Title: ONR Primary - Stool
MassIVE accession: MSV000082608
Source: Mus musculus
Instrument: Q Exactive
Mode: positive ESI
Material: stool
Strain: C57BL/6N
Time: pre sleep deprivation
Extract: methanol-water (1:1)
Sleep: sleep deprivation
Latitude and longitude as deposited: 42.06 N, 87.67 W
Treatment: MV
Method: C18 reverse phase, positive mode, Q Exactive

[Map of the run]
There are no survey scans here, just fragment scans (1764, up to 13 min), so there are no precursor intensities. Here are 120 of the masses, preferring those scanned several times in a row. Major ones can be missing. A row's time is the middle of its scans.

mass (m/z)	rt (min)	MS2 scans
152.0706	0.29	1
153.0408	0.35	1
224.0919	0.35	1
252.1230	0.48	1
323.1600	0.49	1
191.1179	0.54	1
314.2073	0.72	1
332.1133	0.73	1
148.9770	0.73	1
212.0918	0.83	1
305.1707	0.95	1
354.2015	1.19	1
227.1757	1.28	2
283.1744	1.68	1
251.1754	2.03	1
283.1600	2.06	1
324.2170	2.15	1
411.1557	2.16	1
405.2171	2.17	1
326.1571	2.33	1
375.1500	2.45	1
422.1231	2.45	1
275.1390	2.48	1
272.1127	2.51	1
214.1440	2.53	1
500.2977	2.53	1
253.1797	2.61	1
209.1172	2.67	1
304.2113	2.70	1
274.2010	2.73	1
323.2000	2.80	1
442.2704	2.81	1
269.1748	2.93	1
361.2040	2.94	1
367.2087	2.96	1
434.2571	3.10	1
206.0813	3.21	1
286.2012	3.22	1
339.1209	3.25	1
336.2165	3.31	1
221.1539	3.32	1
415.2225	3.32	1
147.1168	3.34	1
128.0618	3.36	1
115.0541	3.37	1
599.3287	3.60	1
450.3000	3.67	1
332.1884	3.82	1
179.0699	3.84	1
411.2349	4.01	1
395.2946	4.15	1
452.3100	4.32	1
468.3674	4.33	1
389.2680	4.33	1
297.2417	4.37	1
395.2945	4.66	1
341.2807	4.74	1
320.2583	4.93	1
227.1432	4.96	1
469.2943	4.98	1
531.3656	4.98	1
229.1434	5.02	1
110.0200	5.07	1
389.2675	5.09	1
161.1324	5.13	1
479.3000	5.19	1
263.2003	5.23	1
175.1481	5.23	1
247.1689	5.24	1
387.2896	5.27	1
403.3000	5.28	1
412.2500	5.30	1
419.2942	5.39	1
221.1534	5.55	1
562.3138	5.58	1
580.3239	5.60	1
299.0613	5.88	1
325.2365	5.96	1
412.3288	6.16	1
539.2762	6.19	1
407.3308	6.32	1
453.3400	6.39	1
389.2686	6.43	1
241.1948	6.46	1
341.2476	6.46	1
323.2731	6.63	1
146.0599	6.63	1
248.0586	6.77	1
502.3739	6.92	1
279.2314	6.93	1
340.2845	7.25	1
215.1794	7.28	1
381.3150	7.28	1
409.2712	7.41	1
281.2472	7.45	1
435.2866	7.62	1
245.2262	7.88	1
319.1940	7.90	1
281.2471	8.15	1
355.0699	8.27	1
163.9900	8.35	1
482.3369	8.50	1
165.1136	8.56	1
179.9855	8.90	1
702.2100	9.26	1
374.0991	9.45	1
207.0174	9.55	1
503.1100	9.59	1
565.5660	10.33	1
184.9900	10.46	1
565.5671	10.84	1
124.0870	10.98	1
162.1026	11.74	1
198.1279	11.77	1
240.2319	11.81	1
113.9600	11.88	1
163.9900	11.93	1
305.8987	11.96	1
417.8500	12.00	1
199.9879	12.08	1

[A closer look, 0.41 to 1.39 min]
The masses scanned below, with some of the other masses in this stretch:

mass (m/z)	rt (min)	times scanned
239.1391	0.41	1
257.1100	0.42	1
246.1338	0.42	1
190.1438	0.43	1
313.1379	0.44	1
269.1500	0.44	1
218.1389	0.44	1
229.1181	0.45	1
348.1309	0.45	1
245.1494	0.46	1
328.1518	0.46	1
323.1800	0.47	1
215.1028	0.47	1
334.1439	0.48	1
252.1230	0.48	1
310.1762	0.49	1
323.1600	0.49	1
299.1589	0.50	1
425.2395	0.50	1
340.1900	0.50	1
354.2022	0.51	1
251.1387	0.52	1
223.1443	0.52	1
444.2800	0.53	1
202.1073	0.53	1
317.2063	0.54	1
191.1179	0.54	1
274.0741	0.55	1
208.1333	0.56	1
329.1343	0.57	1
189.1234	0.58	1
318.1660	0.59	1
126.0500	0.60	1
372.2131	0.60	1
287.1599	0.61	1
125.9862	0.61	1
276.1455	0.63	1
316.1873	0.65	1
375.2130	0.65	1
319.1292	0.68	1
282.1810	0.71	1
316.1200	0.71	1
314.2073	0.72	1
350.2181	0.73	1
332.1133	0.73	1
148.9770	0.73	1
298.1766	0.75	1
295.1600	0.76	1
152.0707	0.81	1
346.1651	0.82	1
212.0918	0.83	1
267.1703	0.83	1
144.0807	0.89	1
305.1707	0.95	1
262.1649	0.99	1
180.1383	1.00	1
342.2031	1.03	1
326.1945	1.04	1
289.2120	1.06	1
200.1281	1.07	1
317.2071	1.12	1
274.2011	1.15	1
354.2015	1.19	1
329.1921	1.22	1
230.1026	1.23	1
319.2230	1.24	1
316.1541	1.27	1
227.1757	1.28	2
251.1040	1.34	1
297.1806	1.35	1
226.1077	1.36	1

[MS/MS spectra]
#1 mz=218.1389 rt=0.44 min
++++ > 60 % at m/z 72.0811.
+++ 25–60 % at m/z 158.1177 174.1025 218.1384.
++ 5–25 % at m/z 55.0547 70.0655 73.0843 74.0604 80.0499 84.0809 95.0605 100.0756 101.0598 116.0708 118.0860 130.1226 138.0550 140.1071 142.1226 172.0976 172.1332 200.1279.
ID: The ion is C10H20NO4+. (p = 0.99). Class: Carboxylic acids and derivatives.
Peak formulas, by exact mass: 55.0547: C4H7+ loss of C6H13NO4 | 70.0655: C4H8N+ loss of C6H12O4 | 72.0811: C4H10N+ loss of C6H10O4 | 74.0604: C3H8NO+ loss of C7H12O3 | 80.0499: C5H6N+ | 84.0809: C5H10N+ loss of C5H10O4 | 100.0756: C5H10NO+ loss of C5H10O3 | 101.0598: C5H9O2+ loss of C5H11NO2 | 116.0708: C5H10NO2+ loss of C5H10O2 | 118.0860: C5H12NO2+ loss of C5H8O2 | 130.1226: C7H16NO+ loss of C3H4O3 | 138.0550: C7H8NO2+ | 140.1071: C8H14NO+ loss of C2H6O3 | 142.1226: C8H16NO+ loss of C2H4O3 | 158.1177: C8H16NO2+ loss of C2H4O2 | 172.0976: C8H14NO3+ loss of C2H6O | 172.1332: C9H18NO2+ loss of CH2O2 | 200.1279: C10H18NO3+ loss of H2O | 218.1384: C10H20NO4+ (precursor)

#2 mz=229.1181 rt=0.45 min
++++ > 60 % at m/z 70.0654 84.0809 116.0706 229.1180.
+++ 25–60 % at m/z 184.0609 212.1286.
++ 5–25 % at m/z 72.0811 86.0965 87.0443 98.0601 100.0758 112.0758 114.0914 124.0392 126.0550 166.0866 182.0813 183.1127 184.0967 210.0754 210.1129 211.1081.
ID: The ion is C10H17N2O4+. (p = 1.00). Class: Carboxylic acids and derivatives.
Peak formulas, by exact mass: 70.0654: C4H8N+ loss of C6H9NO4 | 72.0811: C4H10N+ loss of C6H7NO4 | 84.0809: C5H10N+ loss of C5H7NO4 | 86.0965: C5H12N+ loss of C5H5NO4 | 87.0443: C4H7O2+ loss of C6H10N2O2 | 98.0601: C5H8NO+ loss of C5H9NO3 | 100.0758: C5H10NO+ loss of C5H7NO3 | 112.0758: C6H10NO+ loss of C4H7NO3 | 114.0914: C6H12NO+ loss of C4H5NO3 | 116.0706: C5H10NO2+ loss of C5H7NO2 | 124.0392: C6H6NO2+ loss of C4H11NO2 | 126.0550: C6H8NO2+ loss of C4H9NO2 | 166.0866: C9H12NO2+ loss of CH5NO2 | 182.0813: C9H12NO3+ loss of CH5NO | 183.1127: C9H15N2O2+ loss of CH2O2 | 184.0609: C8H10NO4+ loss of C2H7N | 184.0967: C9H14NO3+ loss of CH3NO | 211.1081: C10H15N2O3+ loss of H2O | 229.1180: C10H17N2O4+ (precursor)

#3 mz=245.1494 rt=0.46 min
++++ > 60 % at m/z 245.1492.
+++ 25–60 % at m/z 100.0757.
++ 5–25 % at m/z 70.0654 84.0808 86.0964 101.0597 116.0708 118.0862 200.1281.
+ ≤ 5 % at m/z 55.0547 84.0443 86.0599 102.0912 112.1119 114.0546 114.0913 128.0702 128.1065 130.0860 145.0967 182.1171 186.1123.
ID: The ion is C11H21N2O4+. (p = 1.00).
Peak formulas, by exact mass: 55.0547: C4H7+ loss of C7H14N2O4 | 70.0654: C4H8N+ loss of C7H13NO4 | 84.0443: C4H6NO+ loss of C7H15NO3 | 84.0808: C5H10N+ loss of C6H11NO4 | 86.0599: C4H8NO+ loss of C7H13NO3 | 86.0964: C5H12N+ loss of C6H9NO4 | 100.0757: C5H10NO+ loss of C6H11NO3 | 101.0597: C5H9O2+ loss of C6H12N2O2 | 102.0912: C5H12NO+ loss of C6H9NO3 | 112.1119: C7H14N+ loss of C4H7NO4 | 114.0546: C5H8NO2+ loss of C6H13NO2 | 114.0913: C6H12NO+ loss of C5H9NO3 | 116.0708: C5H10NO2+ loss of C6H11NO2 | 118.0862: C5H12NO2+ loss of C6H9NO2 | 128.0702: C6H10NO2+ loss of C5H11NO2 | 128.1065: C7H14NO+ loss of C4H7NO3 | 130.0860: C6H12NO2+ loss of C5H9NO2 | 145.0967: C6H13N2O2+ loss of C5H8O2 | 182.1171: C10H16NO2+ loss of CH5NO2 | 186.1123: C9H16NO3+ loss of C2H5NO | 200.1281: C10H18NO3+ loss of CH3NO | 245.1492: C11H21N2O4+ (precursor)

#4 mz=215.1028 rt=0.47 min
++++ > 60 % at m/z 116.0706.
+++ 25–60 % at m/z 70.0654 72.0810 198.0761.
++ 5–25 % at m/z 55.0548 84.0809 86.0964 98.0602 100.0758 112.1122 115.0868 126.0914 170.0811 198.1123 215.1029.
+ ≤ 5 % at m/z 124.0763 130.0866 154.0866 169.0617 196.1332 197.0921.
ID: Likely formula C9H14N2O4 ([M+H]+, ion C9H15N2O4+). (p = 0.95). Class: Carboxylic acids and derivatives.
Candidates for C9H14N2O4 [M+H]+, with the chance of each: NC(=O)CCC(=O)N1CCCC1C(=O)O (in silico) 0.18 | not listed 0.82
Peak formulas, by exact mass: 55.0548: C4H7+ loss of C5H8N2O4 | 70.0654: C4H8N+ loss of C5H7NO4 | 72.0810: C4H10N+ loss of C5H5NO4 | 84.0809: C5H10N+ loss of C4H5NO4 | 86.0964: C5H12N+ loss of C4H3NO4 | 98.0602: C5H8NO+ loss of C4H7NO3 | 100.0758: C5H10NO+ loss of C4H5NO3 | 112.1122: C7H14N+ loss of C2HNO4 | 115.0868: C5H11N2O+ loss of C4H4O3 | 116.0706: C5H10NO2+ loss of C4H5NO2 | 124.0763: C7H10NO+ loss of C2H5NO3 | 126.0914: C7H12NO+ loss of C2H3NO3 | 130.0866: C6H12NO2+ loss of C3H3NO2 | 154.0866: C8H12NO2+ loss of CH3NO2 | 169.0617: C7H9N2O3+ loss of C2H6O | 170.0811: C8H12NO3+ loss of CH3NO | 197.0921: C9H13N2O3+ loss of H2O | 198.0761: C9H12NO4+ loss of NH3 | 215.1029: C9H15N2O4+ (precursor)

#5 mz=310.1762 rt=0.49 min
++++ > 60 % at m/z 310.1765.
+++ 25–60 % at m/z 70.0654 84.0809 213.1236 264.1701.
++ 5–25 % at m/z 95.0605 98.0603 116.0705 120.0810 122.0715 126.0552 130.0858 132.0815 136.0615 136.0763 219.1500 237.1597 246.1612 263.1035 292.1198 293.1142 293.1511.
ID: Likely formula C15H23N3O4 ([M+H]+, ion C15H24N3O4+). (p = 0.81).
Candidates for C15H23N3O4 [M+H]+, with the chance of each: Pro-Pro-Pro, O=C(O)C1CCCN1C(=O)C1CCCN1C(=O)C1CCCN1 0.48 | not listed 0.52
Peak formulas, by exact mass: 70.0654: C4H8N+ | 84.0809: C5H10N+ | 95.0605: C5H7N2+ | 98.0603: C5H8NO+ | 116.0705: C5H10NO2+ loss of C10H14N2O2 | 120.0810: C8H10N+ loss of C7H14N2O4 | 122.0715: C6H8N3+ loss of C9H16O4 | 126.0552: C6H8NO2+ loss of C9H16N2O2 | 130.0858: C6H12NO2+ loss of C9H12N2O2 | 132.0815: C9H10N+ loss of C6H14N2O4 | 136.0763: C8H10NO+ loss of C7H14N2O3 | 213.1236: C10H17N2O3+ loss of C5H7NO | 219.1500: C13H19N2O+ loss of C2H5NO3 | 237.1597: C13H21N2O2+ loss of C2H3NO2 | 246.1612: C14H20N3O+ loss of CH2O2 + H2O | 264.1701: C14H22N3O2+ loss of CH2O2 | 310.1765: C15H24N3O4+ (precursor)

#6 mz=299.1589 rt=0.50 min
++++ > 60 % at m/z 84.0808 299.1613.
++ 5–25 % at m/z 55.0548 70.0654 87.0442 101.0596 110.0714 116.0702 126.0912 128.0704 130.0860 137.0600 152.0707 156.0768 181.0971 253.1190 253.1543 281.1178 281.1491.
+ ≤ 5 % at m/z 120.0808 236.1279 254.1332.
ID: The ion is C14H23N2O5+. (p = 0.97).
Peak formulas, by exact mass: 55.0548: C4H7+ | 70.0654: C4H8N+ | 84.0808: C5H10N+ | 87.0442: C4H7O2+ | 101.0596: C5H9O2+ loss of C9H14N2O3 | 116.0702: C5H10NO2+ loss of C9H13NO3 | 120.0808: C8H10N+ loss of C6H13NO5 | 126.0912: C7H12NO+ loss of C7H11NO4 | 128.0704: C6H10NO2+ loss of C8H13NO3 | 130.0860: C6H12NO2+ loss of C8H11NO3 | 137.0600: C8H9O2+ loss of C6H14N2O3 | 152.0707: C8H10NO2+ loss of C6H13NO3 | 181.0971: C9H13N2O2+ loss of C5H10O3 | 236.1279: C13H18NO3+ loss of CH5NO2 | 253.1190: C12H17N2O4+ loss of C2H6O | 253.1543: C13H21N2O3+ loss of CH2O2 | 281.1491: C14H21N2O4+ loss of H2O | 299.1613: C14H23N2O5+ (precursor)

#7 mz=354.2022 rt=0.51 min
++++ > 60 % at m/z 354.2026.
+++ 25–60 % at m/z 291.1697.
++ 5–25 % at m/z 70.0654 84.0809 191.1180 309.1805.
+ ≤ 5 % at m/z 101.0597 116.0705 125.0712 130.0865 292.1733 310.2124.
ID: Ion formula probably C17H28N3O5+. (p = 0.64).
Peak formulas, by exact mass: 70.0654: C4H8N+ | 84.0809: C5H10N+ | 101.0597: C5H9O2+ | 116.0705: C5H10NO2+ | 125.0712: C6H9N2O+ | 130.0865: C6H12NO2+ | 191.1180: C11H15N2O+ loss of C6H13NO4 | 291.1697: C16H23N2O3+ loss of CH5NO2 | 309.1805: C16H25N2O4+ loss of CH3NO | 310.2124: C16H28N3O3+ loss of CO2 | 354.2026: C17H28N3O5+ (precursor)

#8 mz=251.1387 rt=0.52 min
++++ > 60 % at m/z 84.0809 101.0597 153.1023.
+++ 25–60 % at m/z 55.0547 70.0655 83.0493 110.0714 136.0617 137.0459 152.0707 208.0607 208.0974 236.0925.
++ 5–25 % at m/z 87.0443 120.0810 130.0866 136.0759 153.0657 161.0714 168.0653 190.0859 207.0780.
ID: The ion is C13H19N2O3+. Another ion of the same compound would help confirm this. (p = 0.95).
Peak formulas, by exact mass: 55.0547: C4H7+ loss of C9H12N2O3 | 70.0655: C4H8N+ loss of C9H11NO3 | 83.0493: C5H7O+ loss of C8H12N2O2 | 84.0809: C5H10N+ loss of C8H9NO3 | 87.0443: C4H7O2+ loss of C9H12N2O | 101.0597: C5H9O2+ loss of C8H10N2O | 120.0810: C8H10N+ loss of C5H9NO3 | 130.0866: C6H12NO2+ loss of C7H7NO | 136.0759: C8H10NO+ loss of C5H9NO2 | 152.0707: C8H10NO2+ loss of C5H9NO | 153.0657: C7H9N2O2+ loss of C6H10O | 153.1023: C8H13N2O+ loss of C5H6O2 | 161.0714: C9H9N2O+ loss of C4H10O2 | 168.0653: C8H10NO3+ loss of C5H9N | 190.0859: C11H12NO2+ loss of C2H7NO | 208.0974: C11H14NO3+ loss of C2H5N

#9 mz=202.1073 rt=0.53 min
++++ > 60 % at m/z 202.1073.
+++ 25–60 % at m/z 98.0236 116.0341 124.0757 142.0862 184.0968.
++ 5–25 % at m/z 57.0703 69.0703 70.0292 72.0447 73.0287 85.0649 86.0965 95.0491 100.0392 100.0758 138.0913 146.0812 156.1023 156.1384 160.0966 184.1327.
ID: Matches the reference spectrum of pantothenic acid. Formula C9H17NO5, ion [M+H-H2O]+, structure C(O)C(C)(C)C(O)C(=O)NCCC(=O)O.
Peak formulas, by exact mass: 57.0703: C4H9+ loss of C5H7NO4 | 69.0703: C5H9+ loss of C4H7NO4 | 70.0292: C3H4NO+ loss of C6H12O3 | 72.0447: C3H6NO+ loss of C6H10O3 | 73.0287: C3H5O2+ loss of C6H11NO2 | 85.0649: C5H9O+ loss of C4H7NO3 | 86.0965: C5H12N+ loss of C4H4O4 | 95.0491: C6H7O+ loss of C3H9NO3 | 98.0236: C4H4NO2+ loss of C5H12O2 | 100.0392: C4H6NO2+ loss of C5H10O2 | 116.0341: C4H6NO3+ (piece *C(=O)NCCC(=O)O) | 124.0757: C7H10NO+ loss of C2H6O3 | 142.0862: C7H12NO2+ loss of C2H4O2 | 156.1023: C8H14NO2+ loss of CH2O2 | 160.0966: C7H14NO3+ loss of C2H2O | 184.0968: C9H14NO3+ loss of H2O | 202.1073: C9H16NO4+ (precursor)

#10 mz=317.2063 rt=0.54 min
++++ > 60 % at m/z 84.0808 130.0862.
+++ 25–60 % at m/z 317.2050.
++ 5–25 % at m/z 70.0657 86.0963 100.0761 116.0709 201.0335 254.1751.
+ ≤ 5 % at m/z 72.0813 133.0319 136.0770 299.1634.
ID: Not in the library, but it fragments like Lys-C8:0 (CCCCCCCC(=O)NC(CCCCN)C(=O)O) offset by +43.9898 = +CO2. Formula C15H28N2O5, [M+H]+. The scaffold is a hypothesis.
Peak formulas, by exact mass: 70.0657: C4H8N+ | 72.0813: C4H10N+ | 84.0808: C5H10N+ | 86.0963: C5H12N+ | 116.0709: C5H10NO2+ | 130.0862: C6H12NO2+ loss of C9H17NO3 | 254.1751: C14H24NO3+ loss of CH5NO2 | 317.2050: C15H29N2O5+ (precursor)

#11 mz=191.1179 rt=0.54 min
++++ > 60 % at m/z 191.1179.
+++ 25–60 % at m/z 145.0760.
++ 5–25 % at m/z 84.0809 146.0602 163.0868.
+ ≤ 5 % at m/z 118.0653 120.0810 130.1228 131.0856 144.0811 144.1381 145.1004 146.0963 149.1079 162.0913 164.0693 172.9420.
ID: The ion is C11H15N2O+. (p = 0.99).
Peak formulas, by exact mass: 84.0809: C5H10N+ loss of C6H5NO | 118.0653: C8H8N+ loss of C3H7NO | 120.0810: C8H10N+ loss of C3H5NO | 131.0856: C10H11+ loss of CH4N2O | 144.0811: C10H10N+ loss of CH5NO | 145.0760: C9H9N2+ loss of C2H6O | 146.0602: C9H8NO+ loss of C2H7N | 146.0963: C10H12N+ loss of CH3NO | 149.1079: C9H13N2+ loss of C2H2O | 162.0913: C10H12NO+ loss of CH3N | 163.0868: C9H11N2O+ loss of C2H4 | 191.1179: C11H15N2O+ (precursor)

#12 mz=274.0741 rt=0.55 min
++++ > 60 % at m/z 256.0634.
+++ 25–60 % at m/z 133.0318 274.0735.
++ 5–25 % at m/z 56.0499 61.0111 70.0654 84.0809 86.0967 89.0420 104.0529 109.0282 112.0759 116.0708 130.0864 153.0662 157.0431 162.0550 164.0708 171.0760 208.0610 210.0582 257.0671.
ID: Likely formula C11H15NO5S ([M+H]+, ion C11H16NO5S+). (p = 0.94).
Candidates for C11H15NO5S [M+H]+, with the chance of each: CSCCC(NC(=O)c1ccc(CO)o1)C(=O)O (in silico) 0.16 | not listed 0.84
Peak formulas, by exact mass: 56.0499: C3H6N+ | 61.0111: C2H5S+ | 70.0654: C4H8N+ | 84.0809: C5H10N+ loss of C6H6O5S | 86.0967: C5H12N+ loss of C6H4O5S | 89.0420: C4H9S+ loss of C7H7NO5 | 104.0529: C4H10NS+ loss of C7H6O5 | 109.0282: C6H5O2+ loss of C5H11NO3S | 112.0759: C6H10NO+ loss of C5H6O4S | 116.0708: C5H10NO2+ loss of C6H6O3S | 130.0864: C6H12NO2+ loss of C5H4O3S | 133.0318: C5H9O2S+ loss of C6H7NO3 | 162.0550: C9H8NO2+ | 164.0708: C9H10NO2+ loss of C2H6O3S | 208.0610: C10H10NO4+ | 210.0582: C10H12NO2S+ loss of CH2O2 + H2O | 256.0634: C11H14NO4S+ loss of H2O | 274.0735: C11H16NO5S+ (precursor)

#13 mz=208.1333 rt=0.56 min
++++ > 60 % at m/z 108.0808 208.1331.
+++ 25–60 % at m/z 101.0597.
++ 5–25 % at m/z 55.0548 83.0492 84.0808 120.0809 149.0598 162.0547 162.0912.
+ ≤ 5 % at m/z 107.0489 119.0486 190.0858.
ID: The ion is C12H18NO2+. (p = 1.00).
Peak formulas, by exact mass: 55.0548: C4H7+ loss of C8H11NO2 | 83.0492: C5H7O+ loss of C7H11NO | 84.0808: C5H10N+ loss of C7H8O2 | 101.0597: C5H9O2+ loss of C7H9N | 107.0489: C7H7O+ loss of C5H11NO | 108.0808: C7H10N+ loss of C5H8O2 | 119.0486: C8H7O+ loss of C4H11NO | 120.0809: C8H10N+ loss of C4H8O2 | 149.0598: C9H9O2+ loss of C3H9N | 162.0912: C10H12NO+ loss of C2H6O | 208.1331: C12H18NO2+ (precursor)

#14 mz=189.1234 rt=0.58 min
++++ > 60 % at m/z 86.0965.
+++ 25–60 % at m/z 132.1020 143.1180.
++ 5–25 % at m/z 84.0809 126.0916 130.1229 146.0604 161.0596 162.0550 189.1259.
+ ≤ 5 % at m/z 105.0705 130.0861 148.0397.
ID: The ion is C8H17N2O3+. (p = 1.00).
Peak formulas, by exact mass: 84.0809: C5H10N+ loss of C3H7NO3 | 86.0965: C5H12N+ loss of C3H5NO3 | 126.0916: C7H12NO+ loss of CH5NO2 | 130.0861: C6H12NO2+ loss of C2H5NO | 130.1229: C7H16NO+ loss of CHNO2 | 132.1020: C6H14NO2+ loss of C2H3NO | 143.1180: C7H15N2O+ loss of CH2O2

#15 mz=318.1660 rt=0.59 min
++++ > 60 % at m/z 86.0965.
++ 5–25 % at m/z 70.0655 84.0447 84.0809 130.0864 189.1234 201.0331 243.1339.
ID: Likely formula C13H23N3O6 ([M+H]+, ion C13H24N3O6+). (p = 0.95).
Candidates for C13H23N3O6 [M+H]+, with the chance of each: gamma-Glu-Leu-Gly, CC(C)CC(NC(=O)CCC(N)C(=O)O)C(=O)NCC(=O)O 0.17 | not listed 0.83
Peak formulas, by exact mass: 70.0655: C4H8N+ | 84.0447: C4H6NO+ | 84.0809: C5H10N+ | 86.0965: C5H12N+ | 130.0864: C6H12NO2+ loss of C7H12N2O4 | 189.1234: C8H17N2O3+ loss of C5H7NO3 | 243.1339: C11H19N2O4+ loss of C2H5NO2

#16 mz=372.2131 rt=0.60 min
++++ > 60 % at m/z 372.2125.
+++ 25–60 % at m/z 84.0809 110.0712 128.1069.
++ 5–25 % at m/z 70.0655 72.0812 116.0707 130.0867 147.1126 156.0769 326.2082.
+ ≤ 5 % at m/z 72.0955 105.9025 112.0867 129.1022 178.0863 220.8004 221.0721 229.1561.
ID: The ion is C17H30N3O6+. (p = 0.95).
Peak formulas, by exact mass: 70.0655: C4H8N+ | 72.0812: C4H10N+ | 84.0809: C5H10N+ | 110.0712: C5H8N3+ | 112.0867: C5H10N3+ | 116.0707: C5H10NO2+ | 128.1069: C7H14NO+ | 129.1022: C6H13N2O+ | 130.0867: C6H12NO2+ | 147.1126: C6H15N2O2+ | 156.0769: C6H10N3O2+ | 178.0863: C10H12NO2+ loss of C7H18N2O4 | 326.2082: C16H28N3O4+ loss of CH2O2 | 372.2125: C17H30N3O6+ (precursor)

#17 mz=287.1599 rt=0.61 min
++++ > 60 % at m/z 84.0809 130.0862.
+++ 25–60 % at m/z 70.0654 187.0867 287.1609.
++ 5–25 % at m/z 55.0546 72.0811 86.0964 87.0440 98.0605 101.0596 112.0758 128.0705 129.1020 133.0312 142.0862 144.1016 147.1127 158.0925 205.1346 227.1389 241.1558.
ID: Likely formula C13H22N2O5 ([M+H]+, ion C13H23N2O5+). (p = 0.91).
Peak formulas, by exact mass: 55.0546: C4H7+ | 70.0654: C4H8N+ | 72.0811: C4H10N+ | 84.0809: C5H10N+ | 86.0964: C5H12N+ | 87.0440: C4H7O2+ | 98.0605: C5H8NO+ loss of C8H15NO4 | 101.0596: C5H9O2+ loss of C8H14N2O3 | 112.0758: C6H10NO+ loss of C7H13NO4 | 128.0705: C6H10NO2+ loss of C7H13NO3 | 129.1020: C6H13N2O+ loss of C7H10O4 | 130.0862: C6H12NO2+ loss of C7H11NO3 | 142.0862: C7H12NO2+ loss of C6H11NO3 | 144.1016: C7H14NO2+ loss of C6H9NO3 | 147.1127: C6H15N2O2+ loss of C7H8O3 | 187.0867: C11H11N2O+ | 227.1389: C11H19N2O3+ loss of C2H4O2 | 241.1558: C12H21N2O3+ loss of CH2O2 | 287.1609: C13H23N2O5+ (precursor)

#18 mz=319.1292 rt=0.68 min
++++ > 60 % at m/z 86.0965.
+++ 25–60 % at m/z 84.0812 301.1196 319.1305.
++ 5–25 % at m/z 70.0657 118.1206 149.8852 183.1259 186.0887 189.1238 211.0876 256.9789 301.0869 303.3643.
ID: Precursor loses H2O to 301.1196. Formula candidates: C16H19N2O5+ 0.61. If right, neutral C16H18N2O5, [M+H]+. Under C16H19N2O5+: fragment formulas: 301.1196 C16H17N2O4+, 86.0965 C5H12N+, 84.0812 C5H10N+, 70.0657 C4H8N+.

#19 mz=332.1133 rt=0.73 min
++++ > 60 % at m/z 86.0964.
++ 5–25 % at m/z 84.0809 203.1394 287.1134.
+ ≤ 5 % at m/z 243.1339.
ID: Small ions: 86.0964 C5H12N+, 84.0809 C5H10N+. Possible markers: 86.0964 (leucine or isoleucine immonium).

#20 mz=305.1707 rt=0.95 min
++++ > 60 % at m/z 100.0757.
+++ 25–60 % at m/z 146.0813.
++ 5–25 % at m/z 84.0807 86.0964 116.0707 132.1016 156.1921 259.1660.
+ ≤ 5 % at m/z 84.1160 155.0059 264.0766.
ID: Likely formula C13H24N2O6 ([M+H]+, ion C13H25N2O6+). (p = 0.98).
Candidates for C13H24N2O6 [M+H]+, with the chance of each: CCC(C)C(NC(=O)C(NC(C)C(=O)O)C(C)O)C(=O)O (in silico) 0.05 | CCC(C)C(NC(=O)C(C)NC(C(=O)O)C(C)O)C(=O)O (in silico) 0.05 | not listed 0.90
Peak formulas, by exact mass: 84.0807: C5H10N+ | 86.0964: C5H12N+ | 100.0757: C5H10NO+ | 116.0707: C5H10NO2+ loss of C8H15NO4 | 132.1016: C6H14NO2+ loss of C7H11NO4 | 146.0813: C6H12NO3+ loss of C7H13NO3 | 259.1660: C12H23N2O4+ loss of CH2O2

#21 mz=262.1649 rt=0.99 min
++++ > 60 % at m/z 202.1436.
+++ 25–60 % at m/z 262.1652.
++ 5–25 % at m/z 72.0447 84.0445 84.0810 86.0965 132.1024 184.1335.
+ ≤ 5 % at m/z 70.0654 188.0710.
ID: The ion is C12H24NO5+. (p = 0.93).
Peak formulas, by exact mass: 70.0654: C4H8N+ loss of C8H16O5 | 72.0447: C3H6NO+ loss of C9H18O4 | 84.0445: C4H6NO+ loss of C8H18O4 | 84.0810: C5H10N+ loss of C7H14O5 | 86.0965: C5H12N+ loss of C7H12O5 | 132.1024: C6H14NO2+ loss of C6H10O3 | 184.1335: C10H18NO2+ loss of C2H6O3 | 202.1436: C10H20NO3+ loss of C2H4O2 | 262.1652: C12H24NO5+ (precursor)

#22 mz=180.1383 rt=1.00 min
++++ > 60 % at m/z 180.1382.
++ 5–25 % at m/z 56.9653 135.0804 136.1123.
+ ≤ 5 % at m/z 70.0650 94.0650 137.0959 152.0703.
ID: The ion is C11H18NO+. (p = 0.99).
Candidates for C11H19NO2 [M+H-H2O]+, with the chance of each: O=C(O)CC1CCCN2CCCCC12 0.34 | not listed 0.66
Peak formulas, by exact mass: 70.0650: C4H8N+ loss of C7H10O | 94.0650: C6H8N+ loss of C5H10O | 135.0804: C9H11O+ loss of C2H7N | 136.1123: C9H14N+ loss of C2H4O | 137.0959: C9H13O+ loss of C2H5N | 180.1382: C11H18NO+ (precursor)

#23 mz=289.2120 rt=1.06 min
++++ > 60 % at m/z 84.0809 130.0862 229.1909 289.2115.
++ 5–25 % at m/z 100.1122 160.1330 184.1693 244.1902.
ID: Likely formula C14H28N2O4 ([M+H]+, ion C14H29N2O4+). (p = 0.96).
Peak formulas, by exact mass: 84.0809: C5H10N+ | 100.1122: C6H14N+ loss of C8H15NO4 | 130.0862: C6H12NO2+ loss of C8H17NO2 | 160.1330: C8H18NO2+ loss of C6H11NO2 | 184.1693: C11H22NO+ loss of C3H7NO3 | 229.1909: C12H25N2O2+ loss of C2H4O2 | 244.1902: C13H26NO3+ loss of CH3NO | 289.2115: C14H29N2O4+ (precursor)

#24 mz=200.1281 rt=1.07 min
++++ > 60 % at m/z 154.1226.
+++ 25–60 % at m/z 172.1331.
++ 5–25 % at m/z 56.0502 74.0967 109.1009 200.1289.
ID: The ion is C10H18NO3+. (p = 1.00).
Peak formulas, by exact mass: 56.0502: C3H6N+ loss of C7H12O3 | 74.0967: C4H12N+ loss of C6H6O3 | 109.1009: C8H13+ loss of C2H5NO3 | 154.1226: C9H16NO+ loss of CH2O2 | 172.1331: C9H18NO2+ loss of CO | 200.1289: C10H18NO3+ (precursor)

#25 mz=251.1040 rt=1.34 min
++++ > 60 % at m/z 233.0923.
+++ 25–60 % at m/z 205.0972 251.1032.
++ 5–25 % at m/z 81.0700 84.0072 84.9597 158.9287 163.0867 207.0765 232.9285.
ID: Likely formula C12H14N2O4 ([M+H]+, ion C12H15N2O4+). (p = 0.85).
Peak formulas, by exact mass: 81.0700: C6H9+ loss of C6H6N2O4 | 84.0072: C3H2NO2+ loss of C9H13NO2 | 163.0867: C9H11N2O+ loss of C3H4O3 | 205.0972: C11H13N2O2+ loss of CH2O2 | 207.0765: C10H11N2O3+ loss of C2H4O | 233.0923: C12H13N2O3+ loss of H2O | 251.1032: C12H15N2O4+ (precursor)

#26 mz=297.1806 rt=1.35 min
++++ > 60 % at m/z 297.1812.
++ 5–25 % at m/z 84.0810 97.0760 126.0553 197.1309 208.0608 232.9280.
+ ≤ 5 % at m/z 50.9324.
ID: Ion formula probably C15H25N2O4+. This scan alone may not settle the call.

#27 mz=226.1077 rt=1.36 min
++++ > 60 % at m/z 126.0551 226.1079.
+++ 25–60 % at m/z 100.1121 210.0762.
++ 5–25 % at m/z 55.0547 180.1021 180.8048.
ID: Ion formula probably C11H16NO4+. (p = 0.72).
Peak formulas, by exact mass: 55.0547: C4H7+ loss of C7H9NO4 | 126.0551: C6H8NO2+ loss of C5H8O2 | 180.1021: C10H14NO2+ loss of CH2O2 | 210.0762: C10H12NO4+ loss of CH4 | 226.1079: C11H16NO4+ (precursor)

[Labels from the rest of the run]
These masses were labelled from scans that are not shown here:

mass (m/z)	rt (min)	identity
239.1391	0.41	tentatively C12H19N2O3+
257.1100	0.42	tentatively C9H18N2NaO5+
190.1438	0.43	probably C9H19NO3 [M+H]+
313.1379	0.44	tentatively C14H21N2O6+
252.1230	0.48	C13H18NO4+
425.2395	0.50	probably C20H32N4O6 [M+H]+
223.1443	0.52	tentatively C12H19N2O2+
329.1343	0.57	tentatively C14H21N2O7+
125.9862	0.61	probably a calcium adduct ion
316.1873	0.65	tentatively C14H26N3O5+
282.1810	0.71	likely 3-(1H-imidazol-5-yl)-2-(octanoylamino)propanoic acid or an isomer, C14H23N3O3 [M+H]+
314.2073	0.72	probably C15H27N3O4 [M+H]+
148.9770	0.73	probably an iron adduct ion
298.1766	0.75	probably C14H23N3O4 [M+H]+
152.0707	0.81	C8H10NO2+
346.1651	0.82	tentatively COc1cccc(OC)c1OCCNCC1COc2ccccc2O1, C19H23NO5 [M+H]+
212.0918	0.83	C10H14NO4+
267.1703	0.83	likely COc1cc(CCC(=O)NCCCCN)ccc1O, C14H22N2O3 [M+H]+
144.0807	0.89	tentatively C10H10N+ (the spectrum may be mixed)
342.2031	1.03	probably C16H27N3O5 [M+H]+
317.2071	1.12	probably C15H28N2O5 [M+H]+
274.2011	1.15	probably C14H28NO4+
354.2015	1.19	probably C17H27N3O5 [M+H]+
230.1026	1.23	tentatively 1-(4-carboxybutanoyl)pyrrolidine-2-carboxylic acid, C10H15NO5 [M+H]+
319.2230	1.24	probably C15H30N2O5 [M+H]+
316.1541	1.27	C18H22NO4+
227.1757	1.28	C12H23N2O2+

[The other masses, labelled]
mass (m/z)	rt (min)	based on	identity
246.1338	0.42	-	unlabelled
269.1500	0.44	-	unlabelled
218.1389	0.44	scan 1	C10H20NO4+
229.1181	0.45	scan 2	C10H17N2O4+
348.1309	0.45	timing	probably [M+K]+ of the molecule that gives 310.1762 (C15H23N3O4)
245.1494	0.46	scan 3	C11H21N2O4+
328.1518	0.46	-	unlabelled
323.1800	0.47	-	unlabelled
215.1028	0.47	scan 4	probably C9H14N2O4 [M+H]+
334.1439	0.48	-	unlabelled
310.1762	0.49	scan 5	probably C15H23N3O4 [M+H]+
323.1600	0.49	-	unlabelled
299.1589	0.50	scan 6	C14H23N2O5+
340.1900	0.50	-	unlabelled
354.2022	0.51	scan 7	tentatively C17H28N3O5+
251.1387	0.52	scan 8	probably C13H19N2O3+
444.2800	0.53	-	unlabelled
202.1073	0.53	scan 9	putatively pantothenic acid, C9H17NO5 [M+H-H2O]+
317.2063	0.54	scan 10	probably C15H28N2O5 [M+H]+
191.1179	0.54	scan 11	C11H15N2O+
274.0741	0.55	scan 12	probably C11H15NO5S [M+H]+
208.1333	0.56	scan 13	C12H18NO2+
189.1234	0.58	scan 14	C8H17N2O3+
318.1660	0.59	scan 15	probably C13H23N3O6 [M+H]+
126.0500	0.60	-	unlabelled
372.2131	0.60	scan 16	C17H30N3O6+
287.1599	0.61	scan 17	probably C13H22N2O5 [M+H]+
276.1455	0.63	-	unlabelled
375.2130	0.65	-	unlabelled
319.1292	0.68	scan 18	unlabelled
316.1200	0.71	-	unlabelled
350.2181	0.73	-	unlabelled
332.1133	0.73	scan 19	unlabelled
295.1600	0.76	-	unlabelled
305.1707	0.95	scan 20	probably C13H24N2O6 [M+H]+
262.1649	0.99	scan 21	C12H24NO5+
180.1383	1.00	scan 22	C11H18NO+
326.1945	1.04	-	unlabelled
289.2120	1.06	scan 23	probably C14H28N2O4 [M+H]+
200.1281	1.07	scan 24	C10H18NO3+
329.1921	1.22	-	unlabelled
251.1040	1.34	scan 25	probably C12H14N2O4 [M+H]+
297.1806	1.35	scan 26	tentatively C15H25N2O4+
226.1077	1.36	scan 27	tentatively C11H16NO4+

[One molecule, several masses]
- At 0.49 min, 2 masses probably come from one molecule, C15H23N3O4: 310.1762 [M+H]+ and 348.1309 [M+K]+.